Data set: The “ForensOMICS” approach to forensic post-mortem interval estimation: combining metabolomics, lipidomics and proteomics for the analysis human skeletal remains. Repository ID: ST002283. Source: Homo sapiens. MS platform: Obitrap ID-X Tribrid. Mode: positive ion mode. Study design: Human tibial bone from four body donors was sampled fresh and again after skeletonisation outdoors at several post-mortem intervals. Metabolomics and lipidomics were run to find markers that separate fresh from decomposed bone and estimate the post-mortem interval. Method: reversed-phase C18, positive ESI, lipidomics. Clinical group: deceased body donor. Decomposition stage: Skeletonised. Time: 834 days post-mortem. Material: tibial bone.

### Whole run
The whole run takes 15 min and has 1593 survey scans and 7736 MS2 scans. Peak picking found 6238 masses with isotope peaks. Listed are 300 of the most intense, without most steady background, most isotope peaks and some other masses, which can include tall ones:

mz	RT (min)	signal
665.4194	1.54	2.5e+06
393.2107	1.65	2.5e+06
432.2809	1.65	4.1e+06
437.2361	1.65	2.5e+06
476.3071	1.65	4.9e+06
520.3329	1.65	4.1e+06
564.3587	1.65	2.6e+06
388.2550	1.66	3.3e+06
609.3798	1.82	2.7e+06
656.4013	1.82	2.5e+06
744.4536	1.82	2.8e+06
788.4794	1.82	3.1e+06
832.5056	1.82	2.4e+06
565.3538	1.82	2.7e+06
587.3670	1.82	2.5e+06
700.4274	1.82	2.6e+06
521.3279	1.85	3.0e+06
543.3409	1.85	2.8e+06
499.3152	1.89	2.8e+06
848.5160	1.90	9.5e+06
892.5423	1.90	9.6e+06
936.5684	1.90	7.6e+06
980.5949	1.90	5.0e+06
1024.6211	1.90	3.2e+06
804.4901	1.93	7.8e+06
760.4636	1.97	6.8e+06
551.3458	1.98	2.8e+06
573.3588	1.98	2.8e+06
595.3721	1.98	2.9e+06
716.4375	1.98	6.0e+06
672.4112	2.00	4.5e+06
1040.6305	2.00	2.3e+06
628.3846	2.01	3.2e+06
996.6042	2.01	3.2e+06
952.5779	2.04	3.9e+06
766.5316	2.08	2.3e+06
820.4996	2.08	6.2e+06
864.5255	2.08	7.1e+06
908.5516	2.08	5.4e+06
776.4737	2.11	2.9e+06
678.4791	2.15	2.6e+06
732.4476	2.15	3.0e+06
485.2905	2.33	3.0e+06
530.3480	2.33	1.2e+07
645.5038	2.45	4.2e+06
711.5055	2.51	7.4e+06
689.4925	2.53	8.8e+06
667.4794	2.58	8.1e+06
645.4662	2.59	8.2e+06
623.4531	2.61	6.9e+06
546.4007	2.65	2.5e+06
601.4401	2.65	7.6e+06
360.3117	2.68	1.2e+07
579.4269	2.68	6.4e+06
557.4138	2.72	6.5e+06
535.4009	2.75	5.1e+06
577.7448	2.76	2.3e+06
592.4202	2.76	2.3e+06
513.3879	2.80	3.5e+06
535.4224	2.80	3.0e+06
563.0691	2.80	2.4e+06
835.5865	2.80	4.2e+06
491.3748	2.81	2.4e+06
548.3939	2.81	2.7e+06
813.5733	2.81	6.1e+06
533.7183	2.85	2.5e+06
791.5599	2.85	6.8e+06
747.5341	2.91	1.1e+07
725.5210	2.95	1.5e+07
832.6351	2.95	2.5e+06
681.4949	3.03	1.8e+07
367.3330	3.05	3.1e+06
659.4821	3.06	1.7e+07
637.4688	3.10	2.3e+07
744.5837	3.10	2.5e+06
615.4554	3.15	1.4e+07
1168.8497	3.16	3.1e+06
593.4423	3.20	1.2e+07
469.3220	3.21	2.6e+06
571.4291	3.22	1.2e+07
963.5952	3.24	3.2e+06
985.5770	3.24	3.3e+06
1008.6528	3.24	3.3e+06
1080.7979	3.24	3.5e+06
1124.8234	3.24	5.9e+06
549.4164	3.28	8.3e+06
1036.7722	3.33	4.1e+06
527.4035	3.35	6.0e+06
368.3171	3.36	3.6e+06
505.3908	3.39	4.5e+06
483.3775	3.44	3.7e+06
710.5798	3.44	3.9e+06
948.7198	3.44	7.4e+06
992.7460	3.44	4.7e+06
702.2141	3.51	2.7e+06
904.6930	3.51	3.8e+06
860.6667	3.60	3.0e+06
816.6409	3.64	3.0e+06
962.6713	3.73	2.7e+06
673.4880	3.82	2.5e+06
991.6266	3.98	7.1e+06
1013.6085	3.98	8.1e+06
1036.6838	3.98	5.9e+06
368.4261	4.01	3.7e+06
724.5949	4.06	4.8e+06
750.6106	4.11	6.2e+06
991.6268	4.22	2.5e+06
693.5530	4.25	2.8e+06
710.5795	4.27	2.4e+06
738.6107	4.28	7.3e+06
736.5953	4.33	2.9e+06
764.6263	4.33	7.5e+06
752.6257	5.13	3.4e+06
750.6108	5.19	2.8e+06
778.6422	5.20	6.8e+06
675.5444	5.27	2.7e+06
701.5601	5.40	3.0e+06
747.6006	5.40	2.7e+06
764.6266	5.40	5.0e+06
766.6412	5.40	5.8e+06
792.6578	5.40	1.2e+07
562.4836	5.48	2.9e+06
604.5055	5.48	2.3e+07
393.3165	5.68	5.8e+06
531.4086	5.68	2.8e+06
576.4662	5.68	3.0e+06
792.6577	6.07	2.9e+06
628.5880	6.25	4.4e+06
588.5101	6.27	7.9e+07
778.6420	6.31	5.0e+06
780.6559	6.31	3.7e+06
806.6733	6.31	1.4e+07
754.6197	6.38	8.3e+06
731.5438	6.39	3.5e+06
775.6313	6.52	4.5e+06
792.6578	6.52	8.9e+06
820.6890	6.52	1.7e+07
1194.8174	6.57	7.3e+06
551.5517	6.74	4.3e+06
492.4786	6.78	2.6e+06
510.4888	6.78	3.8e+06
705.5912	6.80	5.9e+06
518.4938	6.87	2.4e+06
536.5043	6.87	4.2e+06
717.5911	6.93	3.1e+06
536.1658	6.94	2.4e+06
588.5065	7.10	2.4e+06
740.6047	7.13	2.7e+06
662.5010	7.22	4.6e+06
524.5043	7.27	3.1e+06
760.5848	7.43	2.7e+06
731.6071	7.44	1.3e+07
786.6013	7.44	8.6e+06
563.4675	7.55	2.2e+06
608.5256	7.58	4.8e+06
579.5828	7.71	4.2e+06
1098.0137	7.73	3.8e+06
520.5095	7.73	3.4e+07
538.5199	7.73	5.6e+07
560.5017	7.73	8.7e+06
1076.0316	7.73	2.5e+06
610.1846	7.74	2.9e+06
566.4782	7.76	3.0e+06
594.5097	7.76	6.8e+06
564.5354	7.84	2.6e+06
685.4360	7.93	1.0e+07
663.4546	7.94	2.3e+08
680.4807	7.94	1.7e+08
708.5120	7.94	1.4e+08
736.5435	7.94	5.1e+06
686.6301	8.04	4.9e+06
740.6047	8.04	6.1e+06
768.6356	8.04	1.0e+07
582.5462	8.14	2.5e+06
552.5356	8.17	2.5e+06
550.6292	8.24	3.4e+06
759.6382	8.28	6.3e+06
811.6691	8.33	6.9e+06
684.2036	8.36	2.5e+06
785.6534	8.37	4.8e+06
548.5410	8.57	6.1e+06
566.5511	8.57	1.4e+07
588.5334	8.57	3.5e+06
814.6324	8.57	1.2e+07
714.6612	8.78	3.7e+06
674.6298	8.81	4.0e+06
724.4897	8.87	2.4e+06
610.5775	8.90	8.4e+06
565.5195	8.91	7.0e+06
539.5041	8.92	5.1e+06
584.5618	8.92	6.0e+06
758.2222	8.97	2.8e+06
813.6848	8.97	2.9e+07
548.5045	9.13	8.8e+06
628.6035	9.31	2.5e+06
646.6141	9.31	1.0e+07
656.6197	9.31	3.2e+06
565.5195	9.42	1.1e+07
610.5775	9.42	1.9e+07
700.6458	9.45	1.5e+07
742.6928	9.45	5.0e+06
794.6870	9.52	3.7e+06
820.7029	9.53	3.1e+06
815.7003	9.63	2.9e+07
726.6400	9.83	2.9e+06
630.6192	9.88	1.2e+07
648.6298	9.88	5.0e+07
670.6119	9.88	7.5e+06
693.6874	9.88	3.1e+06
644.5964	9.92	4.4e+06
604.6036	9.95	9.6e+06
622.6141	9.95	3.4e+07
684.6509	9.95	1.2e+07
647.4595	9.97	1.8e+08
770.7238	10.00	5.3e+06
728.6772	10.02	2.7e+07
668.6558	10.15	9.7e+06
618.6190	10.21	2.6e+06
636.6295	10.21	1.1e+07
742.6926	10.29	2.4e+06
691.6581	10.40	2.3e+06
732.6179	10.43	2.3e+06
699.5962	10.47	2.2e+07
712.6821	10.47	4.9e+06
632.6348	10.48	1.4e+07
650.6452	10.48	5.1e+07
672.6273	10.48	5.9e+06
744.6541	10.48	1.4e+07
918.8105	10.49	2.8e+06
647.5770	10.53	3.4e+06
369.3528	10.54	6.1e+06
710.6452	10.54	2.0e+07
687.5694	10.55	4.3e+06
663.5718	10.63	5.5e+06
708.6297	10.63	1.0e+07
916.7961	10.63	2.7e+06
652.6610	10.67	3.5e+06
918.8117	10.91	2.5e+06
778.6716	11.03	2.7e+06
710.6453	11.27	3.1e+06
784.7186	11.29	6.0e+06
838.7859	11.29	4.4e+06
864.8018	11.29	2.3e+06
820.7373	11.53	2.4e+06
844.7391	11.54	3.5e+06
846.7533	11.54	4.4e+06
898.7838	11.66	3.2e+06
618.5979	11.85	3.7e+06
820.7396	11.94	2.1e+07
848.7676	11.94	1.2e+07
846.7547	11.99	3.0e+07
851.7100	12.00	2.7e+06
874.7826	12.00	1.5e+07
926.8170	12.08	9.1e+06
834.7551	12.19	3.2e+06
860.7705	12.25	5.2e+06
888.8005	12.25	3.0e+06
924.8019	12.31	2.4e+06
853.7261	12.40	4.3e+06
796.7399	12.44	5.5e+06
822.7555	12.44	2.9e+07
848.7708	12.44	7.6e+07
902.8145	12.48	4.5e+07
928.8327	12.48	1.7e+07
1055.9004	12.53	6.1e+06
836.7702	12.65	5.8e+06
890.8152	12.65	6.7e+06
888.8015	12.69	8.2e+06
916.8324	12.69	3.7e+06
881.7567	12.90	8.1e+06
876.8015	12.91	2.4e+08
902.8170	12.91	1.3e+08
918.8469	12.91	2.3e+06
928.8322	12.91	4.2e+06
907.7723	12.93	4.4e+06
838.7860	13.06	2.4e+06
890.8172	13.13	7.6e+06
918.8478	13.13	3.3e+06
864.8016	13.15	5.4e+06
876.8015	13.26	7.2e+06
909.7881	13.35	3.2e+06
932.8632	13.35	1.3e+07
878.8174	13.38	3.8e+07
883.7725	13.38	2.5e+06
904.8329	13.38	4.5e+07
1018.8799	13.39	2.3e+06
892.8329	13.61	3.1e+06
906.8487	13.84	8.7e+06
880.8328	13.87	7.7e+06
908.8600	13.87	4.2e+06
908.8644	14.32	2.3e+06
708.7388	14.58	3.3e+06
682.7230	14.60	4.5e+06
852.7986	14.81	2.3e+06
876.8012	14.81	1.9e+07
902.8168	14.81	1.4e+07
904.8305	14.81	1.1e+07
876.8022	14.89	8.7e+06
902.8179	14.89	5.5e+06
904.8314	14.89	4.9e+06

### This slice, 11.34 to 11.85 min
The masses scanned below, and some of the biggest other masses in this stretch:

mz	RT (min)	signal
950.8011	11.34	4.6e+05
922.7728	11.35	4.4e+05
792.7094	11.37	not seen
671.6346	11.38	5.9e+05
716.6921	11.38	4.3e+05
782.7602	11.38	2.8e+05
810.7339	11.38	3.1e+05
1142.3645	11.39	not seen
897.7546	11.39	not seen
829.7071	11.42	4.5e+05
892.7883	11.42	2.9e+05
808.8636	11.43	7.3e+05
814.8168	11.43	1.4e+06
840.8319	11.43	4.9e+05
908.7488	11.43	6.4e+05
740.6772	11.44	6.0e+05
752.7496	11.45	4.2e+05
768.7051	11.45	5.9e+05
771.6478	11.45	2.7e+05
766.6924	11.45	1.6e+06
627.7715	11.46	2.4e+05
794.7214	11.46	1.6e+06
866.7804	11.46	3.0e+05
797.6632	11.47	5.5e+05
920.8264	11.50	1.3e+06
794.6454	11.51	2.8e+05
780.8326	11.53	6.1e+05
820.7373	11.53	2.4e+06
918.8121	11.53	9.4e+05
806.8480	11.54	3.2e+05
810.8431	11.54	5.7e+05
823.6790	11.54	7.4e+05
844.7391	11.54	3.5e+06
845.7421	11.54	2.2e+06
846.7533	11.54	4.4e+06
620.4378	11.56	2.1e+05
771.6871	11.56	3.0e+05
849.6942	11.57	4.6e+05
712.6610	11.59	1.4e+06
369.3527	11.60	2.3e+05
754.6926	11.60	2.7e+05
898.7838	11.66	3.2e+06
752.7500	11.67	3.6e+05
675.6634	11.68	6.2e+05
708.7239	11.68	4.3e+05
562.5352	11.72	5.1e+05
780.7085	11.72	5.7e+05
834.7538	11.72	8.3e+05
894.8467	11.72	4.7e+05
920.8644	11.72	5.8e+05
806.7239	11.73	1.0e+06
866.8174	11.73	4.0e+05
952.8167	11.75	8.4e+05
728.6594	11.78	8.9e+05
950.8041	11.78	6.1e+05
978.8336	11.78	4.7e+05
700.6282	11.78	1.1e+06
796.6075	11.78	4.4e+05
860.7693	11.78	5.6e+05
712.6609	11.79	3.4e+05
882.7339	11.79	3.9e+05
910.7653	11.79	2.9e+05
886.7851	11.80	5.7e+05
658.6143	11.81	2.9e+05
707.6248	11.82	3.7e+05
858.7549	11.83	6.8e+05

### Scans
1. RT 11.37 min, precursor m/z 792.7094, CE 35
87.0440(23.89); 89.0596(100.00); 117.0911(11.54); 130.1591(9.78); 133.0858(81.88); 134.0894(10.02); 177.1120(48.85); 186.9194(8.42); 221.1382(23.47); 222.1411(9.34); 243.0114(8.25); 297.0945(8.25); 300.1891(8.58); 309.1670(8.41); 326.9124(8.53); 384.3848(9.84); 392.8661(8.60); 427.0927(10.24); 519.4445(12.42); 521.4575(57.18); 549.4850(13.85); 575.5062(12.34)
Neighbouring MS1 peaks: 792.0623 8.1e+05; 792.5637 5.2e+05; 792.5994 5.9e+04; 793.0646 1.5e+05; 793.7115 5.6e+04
Tentative composition C49H94NO6+.
Peaks:
m/z 521.4575 C33H61O4+
m/z 384.3848 C24H50NO2+
m/z 117.0911 C6H13O2+
m/z 87.0440 C4H7O2+

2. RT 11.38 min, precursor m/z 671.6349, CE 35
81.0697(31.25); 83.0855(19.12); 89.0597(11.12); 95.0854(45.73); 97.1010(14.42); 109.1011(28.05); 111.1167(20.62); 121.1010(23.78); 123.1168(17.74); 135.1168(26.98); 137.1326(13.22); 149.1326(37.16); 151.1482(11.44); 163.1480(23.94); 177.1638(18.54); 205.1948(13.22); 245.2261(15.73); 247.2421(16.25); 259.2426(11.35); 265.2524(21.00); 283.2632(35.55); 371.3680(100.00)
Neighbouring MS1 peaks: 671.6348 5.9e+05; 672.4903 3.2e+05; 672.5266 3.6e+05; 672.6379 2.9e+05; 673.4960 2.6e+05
Tentative composition C45H83O3+. (p = 0.59).
Peaks:
m/z 371.3680 C27H47+
m/z 283.2632 C18H35O2+
m/z 265.2524 C18H33O+
m/z 259.2426 C19H31+
m/z 247.2421 C18H31+
m/z 245.2261 C18H29+
m/z 205.1948 C15H25+
m/z 177.1638 C13H21+
m/z 163.1480 C12H19+
m/z 151.1482 C11H19+
m/z 149.1326 C11H17+
m/z 137.1326 C10H17+
m/z 135.1168 C10H15+
m/z 123.1168 C9H15+
m/z 121.1010 C9H13+
m/z 111.1167 C8H15+
m/z 109.1011 C8H13+
m/z 97.1010 C7H13+
m/z 95.0854 C7H11+
m/z 83.0855 C6H11+
m/z 81.0697 C6H9+
Possible structures for C45H82O3 [M+H]+ (probability):
19% CCCCCCC(O)CCCCCCCCCCC(=O)OC1CCC2(C)C(CCC3C2CCC2(C)C(C(C)CCCC(C)C)CCC32)C1
4% CCCCCCC(O)CCCCCCCCCCC(=O)OCC(C)CCCC(C)C1CCC2C3CCC4CCCCC4(C)C3CCC12C (in silico)
77% other

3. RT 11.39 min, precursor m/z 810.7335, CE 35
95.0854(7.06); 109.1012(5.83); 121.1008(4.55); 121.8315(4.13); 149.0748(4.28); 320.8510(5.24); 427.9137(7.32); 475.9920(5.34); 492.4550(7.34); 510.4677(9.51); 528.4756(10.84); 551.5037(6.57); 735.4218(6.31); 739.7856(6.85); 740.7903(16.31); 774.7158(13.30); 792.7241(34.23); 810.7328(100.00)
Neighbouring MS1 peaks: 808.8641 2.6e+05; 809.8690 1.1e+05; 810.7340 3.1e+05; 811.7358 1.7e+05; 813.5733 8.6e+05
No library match. No confident formula. Neutral losses: H2O to 792.7241. Small ions: 121.1008 C9H13+, 109.1012 C8H13+, 95.0854 C7H11+.

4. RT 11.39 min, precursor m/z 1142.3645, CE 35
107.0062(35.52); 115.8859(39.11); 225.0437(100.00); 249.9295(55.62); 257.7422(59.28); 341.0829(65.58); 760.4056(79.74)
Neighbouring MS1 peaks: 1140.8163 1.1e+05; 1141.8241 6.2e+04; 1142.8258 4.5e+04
Likely siloxane background ion. A better scan would help confirm this. (p = 0.93)

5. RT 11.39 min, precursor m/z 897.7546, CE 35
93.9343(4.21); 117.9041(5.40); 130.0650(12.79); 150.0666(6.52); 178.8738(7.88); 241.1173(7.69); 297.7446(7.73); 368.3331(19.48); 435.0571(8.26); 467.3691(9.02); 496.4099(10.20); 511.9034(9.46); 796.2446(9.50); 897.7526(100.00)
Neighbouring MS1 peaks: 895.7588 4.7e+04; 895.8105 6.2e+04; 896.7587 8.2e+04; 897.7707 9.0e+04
Tentative composition C55H102NaO7+. A better scan would help confirm this.

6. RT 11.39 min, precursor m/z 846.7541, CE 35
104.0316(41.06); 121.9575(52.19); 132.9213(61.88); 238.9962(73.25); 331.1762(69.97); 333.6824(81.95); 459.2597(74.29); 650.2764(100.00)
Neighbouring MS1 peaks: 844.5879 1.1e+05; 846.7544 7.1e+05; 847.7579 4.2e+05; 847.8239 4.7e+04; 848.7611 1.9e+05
Tentative composition C53H100NO6+. A better scan would help confirm this.

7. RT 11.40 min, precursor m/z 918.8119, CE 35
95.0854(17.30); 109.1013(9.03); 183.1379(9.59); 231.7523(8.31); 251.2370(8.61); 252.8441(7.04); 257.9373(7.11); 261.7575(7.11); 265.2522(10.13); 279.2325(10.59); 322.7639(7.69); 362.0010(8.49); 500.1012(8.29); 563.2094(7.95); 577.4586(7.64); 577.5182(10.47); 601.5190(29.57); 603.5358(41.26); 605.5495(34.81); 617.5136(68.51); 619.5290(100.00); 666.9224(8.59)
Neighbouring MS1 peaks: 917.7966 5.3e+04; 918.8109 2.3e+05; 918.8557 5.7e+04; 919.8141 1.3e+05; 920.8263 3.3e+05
C57H108NO7+; most likely C57H104O7 as [M+NH4]+. No structure assigned. (p = 0.92). Class: Glycerolipids.
Peaks:
m/z 619.5290 C39H71O5+
m/z 617.5136 C39H69O5+
m/z 605.5495 C39H73O4+
m/z 603.5358 C39H71O4+
m/z 601.5190 C39H69O4+
m/z 577.5182 C37H69O4+
m/z 279.2325 C18H31O2+
m/z 265.2522 C18H33O+
m/z 251.2370 C17H31O+
m/z 183.1379 C11H19O2+
m/z 109.1013 C8H13+
m/z 95.0854 C7H11+

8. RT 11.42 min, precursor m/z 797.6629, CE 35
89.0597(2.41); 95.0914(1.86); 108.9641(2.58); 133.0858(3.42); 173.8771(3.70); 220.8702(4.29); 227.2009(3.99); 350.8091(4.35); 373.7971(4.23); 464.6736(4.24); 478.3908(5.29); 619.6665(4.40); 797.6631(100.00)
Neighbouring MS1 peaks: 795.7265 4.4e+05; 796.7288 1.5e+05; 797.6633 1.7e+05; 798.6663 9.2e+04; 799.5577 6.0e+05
Tentative composition C49H90NaO6+. A better scan would help confirm this.

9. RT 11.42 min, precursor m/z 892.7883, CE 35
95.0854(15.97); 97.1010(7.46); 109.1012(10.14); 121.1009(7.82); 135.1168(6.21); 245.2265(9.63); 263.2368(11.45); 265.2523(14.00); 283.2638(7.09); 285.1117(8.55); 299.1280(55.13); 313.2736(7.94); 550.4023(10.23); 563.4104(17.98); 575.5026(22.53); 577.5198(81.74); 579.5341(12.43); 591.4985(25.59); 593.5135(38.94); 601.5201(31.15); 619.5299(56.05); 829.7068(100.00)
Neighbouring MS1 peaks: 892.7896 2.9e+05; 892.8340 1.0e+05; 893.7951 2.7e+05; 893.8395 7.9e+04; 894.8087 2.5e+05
Tentative composition C55H104NO7+. The selected precursor is its M+2 isotope peak. (p = 0.56)

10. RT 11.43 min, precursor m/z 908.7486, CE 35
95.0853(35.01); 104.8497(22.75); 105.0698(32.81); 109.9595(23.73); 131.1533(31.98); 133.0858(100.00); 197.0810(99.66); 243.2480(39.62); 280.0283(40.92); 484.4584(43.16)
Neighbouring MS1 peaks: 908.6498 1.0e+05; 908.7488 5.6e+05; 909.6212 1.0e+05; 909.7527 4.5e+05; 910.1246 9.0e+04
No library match. No confident formula. Small ions: 105.0698 C8H9+, 95.0853 C7H11+.

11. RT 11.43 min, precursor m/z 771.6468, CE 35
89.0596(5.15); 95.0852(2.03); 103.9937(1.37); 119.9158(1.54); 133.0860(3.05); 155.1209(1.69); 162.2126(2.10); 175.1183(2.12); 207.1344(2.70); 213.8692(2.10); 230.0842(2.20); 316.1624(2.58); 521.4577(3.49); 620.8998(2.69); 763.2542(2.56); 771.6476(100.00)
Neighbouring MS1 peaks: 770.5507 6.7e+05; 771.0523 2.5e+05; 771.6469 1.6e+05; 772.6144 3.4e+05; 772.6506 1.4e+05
Tentative composition C47H88NaO6+. A better scan would help confirm this. The spectrum may be mixed.

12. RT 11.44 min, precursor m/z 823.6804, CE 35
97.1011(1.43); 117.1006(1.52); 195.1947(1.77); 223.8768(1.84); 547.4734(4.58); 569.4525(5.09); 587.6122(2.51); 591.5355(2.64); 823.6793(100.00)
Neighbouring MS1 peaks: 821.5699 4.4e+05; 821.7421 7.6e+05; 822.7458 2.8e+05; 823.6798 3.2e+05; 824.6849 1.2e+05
Tentative composition C53H91O6+. A better scan would help confirm this. (p = 0.71).
Peaks:
m/z 823.6793 precursor
m/z 591.5355 C38H71O4+
m/z 587.6122 C41H79O+
m/z 547.4734 C35H63O4+
m/z 97.1011 C7H13+

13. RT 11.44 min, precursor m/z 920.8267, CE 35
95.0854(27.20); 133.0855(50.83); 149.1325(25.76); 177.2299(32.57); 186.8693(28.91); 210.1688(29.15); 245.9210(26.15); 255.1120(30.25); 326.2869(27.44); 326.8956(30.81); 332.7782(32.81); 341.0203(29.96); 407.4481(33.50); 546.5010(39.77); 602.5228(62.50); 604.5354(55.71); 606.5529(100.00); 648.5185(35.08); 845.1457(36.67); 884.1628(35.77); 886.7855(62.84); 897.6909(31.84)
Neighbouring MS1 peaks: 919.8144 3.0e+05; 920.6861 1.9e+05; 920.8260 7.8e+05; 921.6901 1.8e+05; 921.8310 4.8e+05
The ion is C57H110NO7+. A better scan would help confirm this.

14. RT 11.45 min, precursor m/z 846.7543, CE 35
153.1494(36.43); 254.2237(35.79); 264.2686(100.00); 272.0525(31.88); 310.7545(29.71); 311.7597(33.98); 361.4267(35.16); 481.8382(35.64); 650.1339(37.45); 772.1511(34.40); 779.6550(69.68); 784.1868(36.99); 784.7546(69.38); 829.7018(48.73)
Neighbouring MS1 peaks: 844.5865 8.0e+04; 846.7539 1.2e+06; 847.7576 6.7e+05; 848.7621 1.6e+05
Tentative composition C53H100NO6+. Much of the strong signal is not assigned to this ion.

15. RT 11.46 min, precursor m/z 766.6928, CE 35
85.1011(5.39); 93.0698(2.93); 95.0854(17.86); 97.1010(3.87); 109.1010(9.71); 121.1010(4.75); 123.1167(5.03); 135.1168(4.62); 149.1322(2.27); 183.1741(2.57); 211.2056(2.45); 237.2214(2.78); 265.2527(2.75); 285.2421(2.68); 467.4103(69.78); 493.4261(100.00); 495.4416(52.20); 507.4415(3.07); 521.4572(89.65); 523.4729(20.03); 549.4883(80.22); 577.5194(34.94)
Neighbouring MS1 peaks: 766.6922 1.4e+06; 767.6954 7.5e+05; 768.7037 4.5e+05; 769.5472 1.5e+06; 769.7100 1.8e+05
Lipid: TG 44:1 (C47H88O6, [M+NH4]+).
Peaks:
m/z 577.5194 C37H69O4+
m/z 549.4883 C35H65O4+
m/z 523.4729 C33H63O4+
m/z 521.4572 C33H61O4+
m/z 495.4416 C31H59O4+
m/z 493.4261 C31H57O4+
m/z 467.4103 C29H55O4+
m/z 135.1168 C10H15+
m/z 123.1167 C9H15+
m/z 121.1010 C9H13+
m/z 109.1010 C8H13+
m/z 95.0854 C7H11+
m/z 85.1011 C6H13+

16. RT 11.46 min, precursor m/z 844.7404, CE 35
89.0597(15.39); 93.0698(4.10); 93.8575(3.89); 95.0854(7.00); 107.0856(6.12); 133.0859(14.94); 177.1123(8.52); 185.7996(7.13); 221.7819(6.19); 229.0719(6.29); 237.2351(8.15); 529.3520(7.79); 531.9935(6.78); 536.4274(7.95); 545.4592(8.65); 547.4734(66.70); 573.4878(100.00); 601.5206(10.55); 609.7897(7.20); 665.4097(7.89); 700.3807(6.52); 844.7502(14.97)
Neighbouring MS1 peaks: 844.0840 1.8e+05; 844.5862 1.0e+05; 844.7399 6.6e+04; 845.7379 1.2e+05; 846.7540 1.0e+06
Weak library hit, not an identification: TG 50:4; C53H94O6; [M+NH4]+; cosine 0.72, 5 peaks. No confident formula. Small ions: 107.0856 C8H11+, 95.0854 C7H11+, 89.0597 C4H9O2+. Often a marker: 89.0597 (polyethylene glycol unit); isomers are possible. The spectrum may be mixed.

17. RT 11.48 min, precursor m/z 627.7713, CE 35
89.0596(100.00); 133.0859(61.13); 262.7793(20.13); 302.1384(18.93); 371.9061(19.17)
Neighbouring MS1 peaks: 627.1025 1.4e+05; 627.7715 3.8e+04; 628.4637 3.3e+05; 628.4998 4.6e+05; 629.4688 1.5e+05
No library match. No confident formula. Small ions: 89.0596 C4H9O2+. Often a marker: 89.0596 (polyethylene glycol unit); isomers are possible. The spectrum may be mixed.

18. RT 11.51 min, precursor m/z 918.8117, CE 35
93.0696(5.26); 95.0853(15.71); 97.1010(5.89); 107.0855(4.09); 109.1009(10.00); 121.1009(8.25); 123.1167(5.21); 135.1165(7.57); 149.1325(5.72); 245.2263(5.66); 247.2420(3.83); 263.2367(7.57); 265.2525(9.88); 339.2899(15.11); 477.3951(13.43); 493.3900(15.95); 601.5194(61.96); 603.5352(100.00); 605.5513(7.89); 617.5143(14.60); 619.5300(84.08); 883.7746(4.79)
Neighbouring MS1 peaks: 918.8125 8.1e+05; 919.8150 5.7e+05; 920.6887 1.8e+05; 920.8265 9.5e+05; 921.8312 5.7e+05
C57H108NO7+; most likely C57H104O7 as [M+NH4]+. No structure assigned. (p = 0.98). Class: Glycerolipids.
Peaks:
m/z 883.7746 C57H103O6+ (H2O + NH3 lost)
m/z 619.5300 C39H71O5+
m/z 617.5143 C39H69O5+
m/z 605.5513 C39H73O4+
m/z 603.5352 C39H71O4+
m/z 601.5194 C39H69O4+
m/z 493.3900 C30H53O5+
m/z 477.3951 C30H53O4+
m/z 339.2899 C21H39O3+
m/z 265.2525 C18H33O+
m/z 263.2367 C18H31O+
m/z 245.2263 C18H29+
m/z 149.1325 C11H17+
m/z 135.1165 C10H15+
m/z 123.1167 C9H15+
m/z 121.1009 C9H13+
m/z 109.1009 C8H13+
m/z 107.0855 C8H11+
m/z 97.1010 C7H13+
m/z 95.0853 C7H11+
m/z 93.0696 C7H9+

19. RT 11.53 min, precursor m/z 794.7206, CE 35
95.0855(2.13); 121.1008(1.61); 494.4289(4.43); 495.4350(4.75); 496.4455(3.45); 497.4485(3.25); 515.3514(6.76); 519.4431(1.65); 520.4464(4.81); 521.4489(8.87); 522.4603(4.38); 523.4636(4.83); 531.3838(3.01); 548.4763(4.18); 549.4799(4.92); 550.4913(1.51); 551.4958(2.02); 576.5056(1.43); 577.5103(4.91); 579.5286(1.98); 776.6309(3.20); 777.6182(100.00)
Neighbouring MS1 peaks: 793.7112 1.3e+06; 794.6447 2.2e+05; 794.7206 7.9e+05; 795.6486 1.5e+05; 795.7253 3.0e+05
The ion is C49H96NO6+. A better scan would help confirm this. Much of the strong signal is not assigned to this ion.

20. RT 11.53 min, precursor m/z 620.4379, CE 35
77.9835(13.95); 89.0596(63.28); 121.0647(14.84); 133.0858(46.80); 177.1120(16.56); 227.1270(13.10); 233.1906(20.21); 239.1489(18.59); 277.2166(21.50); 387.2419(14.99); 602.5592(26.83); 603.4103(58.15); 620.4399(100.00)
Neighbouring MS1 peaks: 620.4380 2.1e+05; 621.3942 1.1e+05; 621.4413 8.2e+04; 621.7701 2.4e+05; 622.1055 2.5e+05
C32H62NO10+; most likely C32H58O10 as [M+NH4]+. No structure assigned. (p = 0.93).
Peaks:
m/z 620.4399 precursor
m/z 603.4103 C32H59O10+ (NH3 lost)
m/z 277.2166 C18H29O2+
m/z 239.1489 C10H23O6+
m/z 233.1906 C16H25O+
m/z 227.1270 C12H19O4+
m/z 177.1120 C8H17O4+
m/z 121.0647 C8H9O+
m/z 89.0596 C4H9O2+
Possible structures for C32H58O10 [M+NH4]+ (probability):
29% Igepal CA, CC(C)(C)CC(C)(C)c1ccc(OCCOCCOCCOCCOCCOCCOCCOCCOCCO)cc1
17% CCCCCCCCc1ccc(OCCOCCOCCOCCOCCOCCOCCOCCOCCO)cc1
3% CCCCCCCCc1ccccc1OCCOCCOCCOCCOCCOCCOCCOCCOCCO
51% other

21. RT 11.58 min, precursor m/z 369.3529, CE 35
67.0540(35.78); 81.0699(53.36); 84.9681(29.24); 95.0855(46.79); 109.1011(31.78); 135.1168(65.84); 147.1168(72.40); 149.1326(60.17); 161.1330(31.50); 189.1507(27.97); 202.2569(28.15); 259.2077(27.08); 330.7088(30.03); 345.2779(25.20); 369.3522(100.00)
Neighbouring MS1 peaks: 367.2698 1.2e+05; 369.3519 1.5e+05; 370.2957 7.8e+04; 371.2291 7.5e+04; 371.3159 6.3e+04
[M+H-2H2O]+ of C27H48O2; a weak lead is 5-beta-cholestan-3-beta,6-beta-diol, CC(C)CCCC(C)C1CCC2C3CC(O)C4CC(O)CCC4(C)C3CCC12C or something close to it. (p = 0.63). Class: Steroids and steroid derivatives. A better scan would help confirm this.
Peaks:
m/z 369.3522 precursor
m/z 161.1330 C12H17+
m/z 149.1326 C11H17+
m/z 147.1168 C11H15+
m/z 135.1168 C10H15+
m/z 109.1011 C8H13+
m/z 95.0855 C7H11+
m/z 81.0699 C6H9+
m/z 67.0540 C5H7+

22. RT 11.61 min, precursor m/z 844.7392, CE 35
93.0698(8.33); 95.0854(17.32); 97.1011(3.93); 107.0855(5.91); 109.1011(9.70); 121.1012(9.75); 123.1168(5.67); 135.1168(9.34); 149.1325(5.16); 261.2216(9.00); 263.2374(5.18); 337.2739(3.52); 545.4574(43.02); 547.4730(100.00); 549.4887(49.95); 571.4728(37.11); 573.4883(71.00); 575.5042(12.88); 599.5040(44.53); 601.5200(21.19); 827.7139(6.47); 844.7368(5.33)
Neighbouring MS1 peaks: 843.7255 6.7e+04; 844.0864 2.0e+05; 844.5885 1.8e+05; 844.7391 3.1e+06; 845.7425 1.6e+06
Level 3: TG 50:4 | C53H94O6 | [M+NH4]+.
Peaks:
m/z 844.7368 precursor
m/z 827.7139 C53H95O6+ (NH3 lost)
m/z 601.5200 C39H69O4+
m/z 599.5040 C39H67O4+
m/z 575.5042 C37H67O4+
m/z 573.4883 C37H65O4+
m/z 571.4728 C37H63O4+
m/z 549.4887 C35H65O4+
m/z 547.4730 C35H63O4+
m/z 545.4574 C35H61O4+
m/z 263.2374 C18H31O+
m/z 261.2216 C18H29O+
m/z 149.1325 C11H17+
m/z 135.1168 C10H15+
m/z 123.1168 C9H15+
m/z 121.1012 C9H13+
m/z 109.1011 C8H13+
m/z 107.0855 C8H11+
m/z 95.0854 C7H11+
m/z 93.0698 C7H9+

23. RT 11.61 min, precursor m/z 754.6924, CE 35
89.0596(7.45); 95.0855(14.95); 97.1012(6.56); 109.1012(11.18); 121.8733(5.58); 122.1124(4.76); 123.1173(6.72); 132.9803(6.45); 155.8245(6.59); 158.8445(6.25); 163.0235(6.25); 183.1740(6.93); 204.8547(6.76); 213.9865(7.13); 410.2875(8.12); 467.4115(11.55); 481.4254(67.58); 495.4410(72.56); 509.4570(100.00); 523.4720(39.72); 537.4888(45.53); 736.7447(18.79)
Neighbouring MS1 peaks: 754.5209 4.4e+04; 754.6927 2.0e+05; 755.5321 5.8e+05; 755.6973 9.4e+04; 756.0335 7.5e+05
triacylglycerol; TG 43:0; C46H88O6; [M+NH4]+.
Peaks:
m/z 537.4888 C34H65O4+
m/z 523.4720 C33H63O4+
m/z 509.4570 C32H61O4+
m/z 495.4410 C31H59O4+
m/z 481.4254 C30H57O4+
m/z 183.1740 C12H23O+
m/z 163.0235 C5H7O6+
m/z 123.1173 C9H15+
m/z 109.1012 C8H13+
m/z 97.1012 C7H13+
m/z 95.0855 C7H11+

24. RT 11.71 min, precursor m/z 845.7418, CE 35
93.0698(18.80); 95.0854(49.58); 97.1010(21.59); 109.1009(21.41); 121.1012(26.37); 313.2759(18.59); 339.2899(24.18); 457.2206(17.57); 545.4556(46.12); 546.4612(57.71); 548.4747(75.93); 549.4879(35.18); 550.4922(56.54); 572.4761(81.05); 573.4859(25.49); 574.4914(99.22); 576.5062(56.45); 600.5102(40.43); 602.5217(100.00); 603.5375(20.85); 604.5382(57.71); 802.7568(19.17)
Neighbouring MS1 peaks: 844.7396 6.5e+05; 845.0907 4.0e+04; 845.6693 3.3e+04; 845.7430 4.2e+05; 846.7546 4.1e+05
The ion is C53H98NO6+. The selected precursor is its M+1 isotope peak.

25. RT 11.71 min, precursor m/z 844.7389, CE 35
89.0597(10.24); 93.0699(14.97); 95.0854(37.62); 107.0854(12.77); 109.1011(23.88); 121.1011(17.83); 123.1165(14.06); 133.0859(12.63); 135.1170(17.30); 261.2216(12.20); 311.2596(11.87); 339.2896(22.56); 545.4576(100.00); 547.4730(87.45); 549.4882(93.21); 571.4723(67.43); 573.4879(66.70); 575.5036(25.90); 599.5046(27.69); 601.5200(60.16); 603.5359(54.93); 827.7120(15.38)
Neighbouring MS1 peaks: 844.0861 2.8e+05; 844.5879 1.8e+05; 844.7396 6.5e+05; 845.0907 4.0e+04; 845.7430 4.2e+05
[M+NH4]+ of TG 50:4, C53H94O6 (rule-based lipid annotation). Only the total of carbons and double bonds is known.
Peaks:
m/z 827.7120 C53H95O6+ (NH3 lost)
m/z 603.5359 C39H71O4+
m/z 601.5200 C39H69O4+
m/z 599.5046 C39H67O4+
m/z 575.5036 C37H67O4+
m/z 573.4879 C37H65O4+
m/z 571.4723 C37H63O4+
m/z 549.4882 C35H65O4+
m/z 547.4730 C35H63O4+
m/z 545.4576 C35H61O4+
m/z 339.2896 C21H39O3+
m/z 311.2596 C22H33N+•
m/z 261.2216 C18H29O+
m/z 135.1170 C10H15+
m/z 123.1165 C9H15+
m/z 121.1011 C9H13+
m/z 109.1011 C8H13+
m/z 107.0854 C8H11+
m/z 95.0854 C7H11+
m/z 93.0699 C7H9+

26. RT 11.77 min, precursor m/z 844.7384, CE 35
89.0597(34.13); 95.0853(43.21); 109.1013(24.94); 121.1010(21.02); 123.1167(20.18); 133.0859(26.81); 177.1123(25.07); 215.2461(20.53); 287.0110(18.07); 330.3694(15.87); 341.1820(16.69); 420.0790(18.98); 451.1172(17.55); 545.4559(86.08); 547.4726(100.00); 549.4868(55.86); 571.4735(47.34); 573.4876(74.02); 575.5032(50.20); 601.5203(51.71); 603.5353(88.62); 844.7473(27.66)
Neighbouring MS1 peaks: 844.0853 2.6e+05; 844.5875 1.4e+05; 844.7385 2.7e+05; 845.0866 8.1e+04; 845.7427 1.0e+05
Lipid: TG 50:4 (C53H94O6, [M+NH4]+).
Peaks:
m/z 844.7473 precursor
m/z 603.5353 C39H71O4+
m/z 601.5203 C39H69O4+
m/z 575.5032 C37H67O4+
m/z 573.4876 C37H65O4+
m/z 571.4735 C37H63O4+
m/z 549.4868 C35H65O4+
m/z 547.4726 C35H63O4+
m/z 545.4559 C35H61O4+
m/z 341.1820 C17H27NO6+•
m/z 123.1167 C9H15+
m/z 121.1010 C9H13+
m/z 109.1013 C8H13+
m/z 95.0853 C7H11+

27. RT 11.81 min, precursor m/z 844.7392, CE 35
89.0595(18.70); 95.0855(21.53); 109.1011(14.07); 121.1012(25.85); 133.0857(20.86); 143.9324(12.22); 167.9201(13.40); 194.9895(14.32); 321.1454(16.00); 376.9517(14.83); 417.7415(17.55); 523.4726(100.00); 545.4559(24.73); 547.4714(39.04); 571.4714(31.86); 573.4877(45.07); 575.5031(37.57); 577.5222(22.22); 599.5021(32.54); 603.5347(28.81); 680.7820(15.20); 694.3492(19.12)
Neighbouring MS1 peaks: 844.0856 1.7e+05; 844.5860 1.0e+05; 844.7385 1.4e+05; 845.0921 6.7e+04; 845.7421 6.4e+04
C53H98NO6+; most likely C53H94O6 as [M+NH4]+. No structure assigned. (p = 1.00). Class: Glycerolipids.
Peaks:
m/z 603.5347 C39H71O4+
m/z 599.5021 C39H67O4+
m/z 575.5031 C37H67O4+
m/z 573.4877 C37H65O4+
m/z 571.4714 C37H63O4+
m/z 547.4714 C35H63O4+
m/z 545.4559 C35H61O4+
m/z 523.4726 C33H63O4+
m/z 121.1012 C9H13+
m/z 109.1011 C8H13+
m/z 95.0855 C7H11+

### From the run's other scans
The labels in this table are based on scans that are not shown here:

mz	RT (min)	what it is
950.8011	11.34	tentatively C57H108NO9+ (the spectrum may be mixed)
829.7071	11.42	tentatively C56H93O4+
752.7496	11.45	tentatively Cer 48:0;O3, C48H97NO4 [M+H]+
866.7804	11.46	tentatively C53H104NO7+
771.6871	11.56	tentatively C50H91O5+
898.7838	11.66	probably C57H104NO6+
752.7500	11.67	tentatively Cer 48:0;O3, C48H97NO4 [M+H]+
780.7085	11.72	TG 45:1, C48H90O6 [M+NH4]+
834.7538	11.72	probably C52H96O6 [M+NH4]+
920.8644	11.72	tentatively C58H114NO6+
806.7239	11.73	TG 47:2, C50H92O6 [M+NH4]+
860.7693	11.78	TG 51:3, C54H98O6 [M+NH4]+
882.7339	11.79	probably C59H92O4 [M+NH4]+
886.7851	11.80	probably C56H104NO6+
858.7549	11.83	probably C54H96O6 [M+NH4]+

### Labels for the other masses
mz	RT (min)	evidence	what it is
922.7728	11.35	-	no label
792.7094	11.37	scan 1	tentatively C49H94NO6+ (not in the survey scan, so doubtful)
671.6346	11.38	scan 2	tentatively C45H83O3+
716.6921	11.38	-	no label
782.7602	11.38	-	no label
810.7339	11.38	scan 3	no label
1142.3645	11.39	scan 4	probably a siloxane background ion (not in the survey scan, so doubtful)
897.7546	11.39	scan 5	tentatively C55H102NaO7+ (not in the survey scan, so doubtful)
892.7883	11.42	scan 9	perhaps an isotope peak of C55H104NO7+
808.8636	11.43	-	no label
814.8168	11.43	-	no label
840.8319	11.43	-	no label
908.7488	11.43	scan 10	no label
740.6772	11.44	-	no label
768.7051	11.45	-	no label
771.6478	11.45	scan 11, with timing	probably [M+Na]+ of the molecule that gives 766.6924 (TG 44:1)
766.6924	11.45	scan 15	TG 44:1, C47H88O6 [M+NH4]+
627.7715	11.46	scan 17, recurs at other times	no label (perhaps background, or a peak's tail)
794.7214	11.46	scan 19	probably C49H96NO6+ (the spectrum may be mixed)
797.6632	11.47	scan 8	tentatively C49H90NaO6+
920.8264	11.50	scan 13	probably C57H110NO7+
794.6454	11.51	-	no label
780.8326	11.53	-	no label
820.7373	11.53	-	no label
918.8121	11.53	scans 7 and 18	probably C57H104O7 [M+NH4]+
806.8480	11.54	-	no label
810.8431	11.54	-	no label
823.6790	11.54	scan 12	tentatively C53H91O6+
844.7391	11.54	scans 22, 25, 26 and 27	TG 50:4, C53H94O6 [M+NH4]+
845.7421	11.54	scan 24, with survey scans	probably an isotope peak of 844.7391
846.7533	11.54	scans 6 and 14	tentatively C53H100NO6+
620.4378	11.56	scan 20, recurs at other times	probably C32H58O10 [M+NH4]+ (perhaps background, or a peak's tail)
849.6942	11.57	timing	probably [M+Na]+ of the molecule that gives 844.7391 (TG 50:4)
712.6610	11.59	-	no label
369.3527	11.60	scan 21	tentatively 5-beta-cholestan-3-beta,6-beta-diol or an isomer, C27H48O2 [M+H-2H2O]+
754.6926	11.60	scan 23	TG 43:0, C46H88O6 [M+NH4]+
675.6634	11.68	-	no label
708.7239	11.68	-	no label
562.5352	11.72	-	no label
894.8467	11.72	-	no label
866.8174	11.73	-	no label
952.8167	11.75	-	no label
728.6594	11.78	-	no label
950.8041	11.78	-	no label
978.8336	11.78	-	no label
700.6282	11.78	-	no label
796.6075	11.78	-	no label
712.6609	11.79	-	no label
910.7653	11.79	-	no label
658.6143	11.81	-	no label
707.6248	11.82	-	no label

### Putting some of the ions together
- At 11.45 min, 2 masses probably come from one molecule, TG 44:1 (C47H88O6): 766.6924 [M+NH4]+ and 771.6478 [M+Na]+.
- At 11.54 min, 2 masses probably come from one molecule, TG 50:4 (C53H94O6): 844.7391 [M+NH4]+ and 849.6942 [M+Na]+.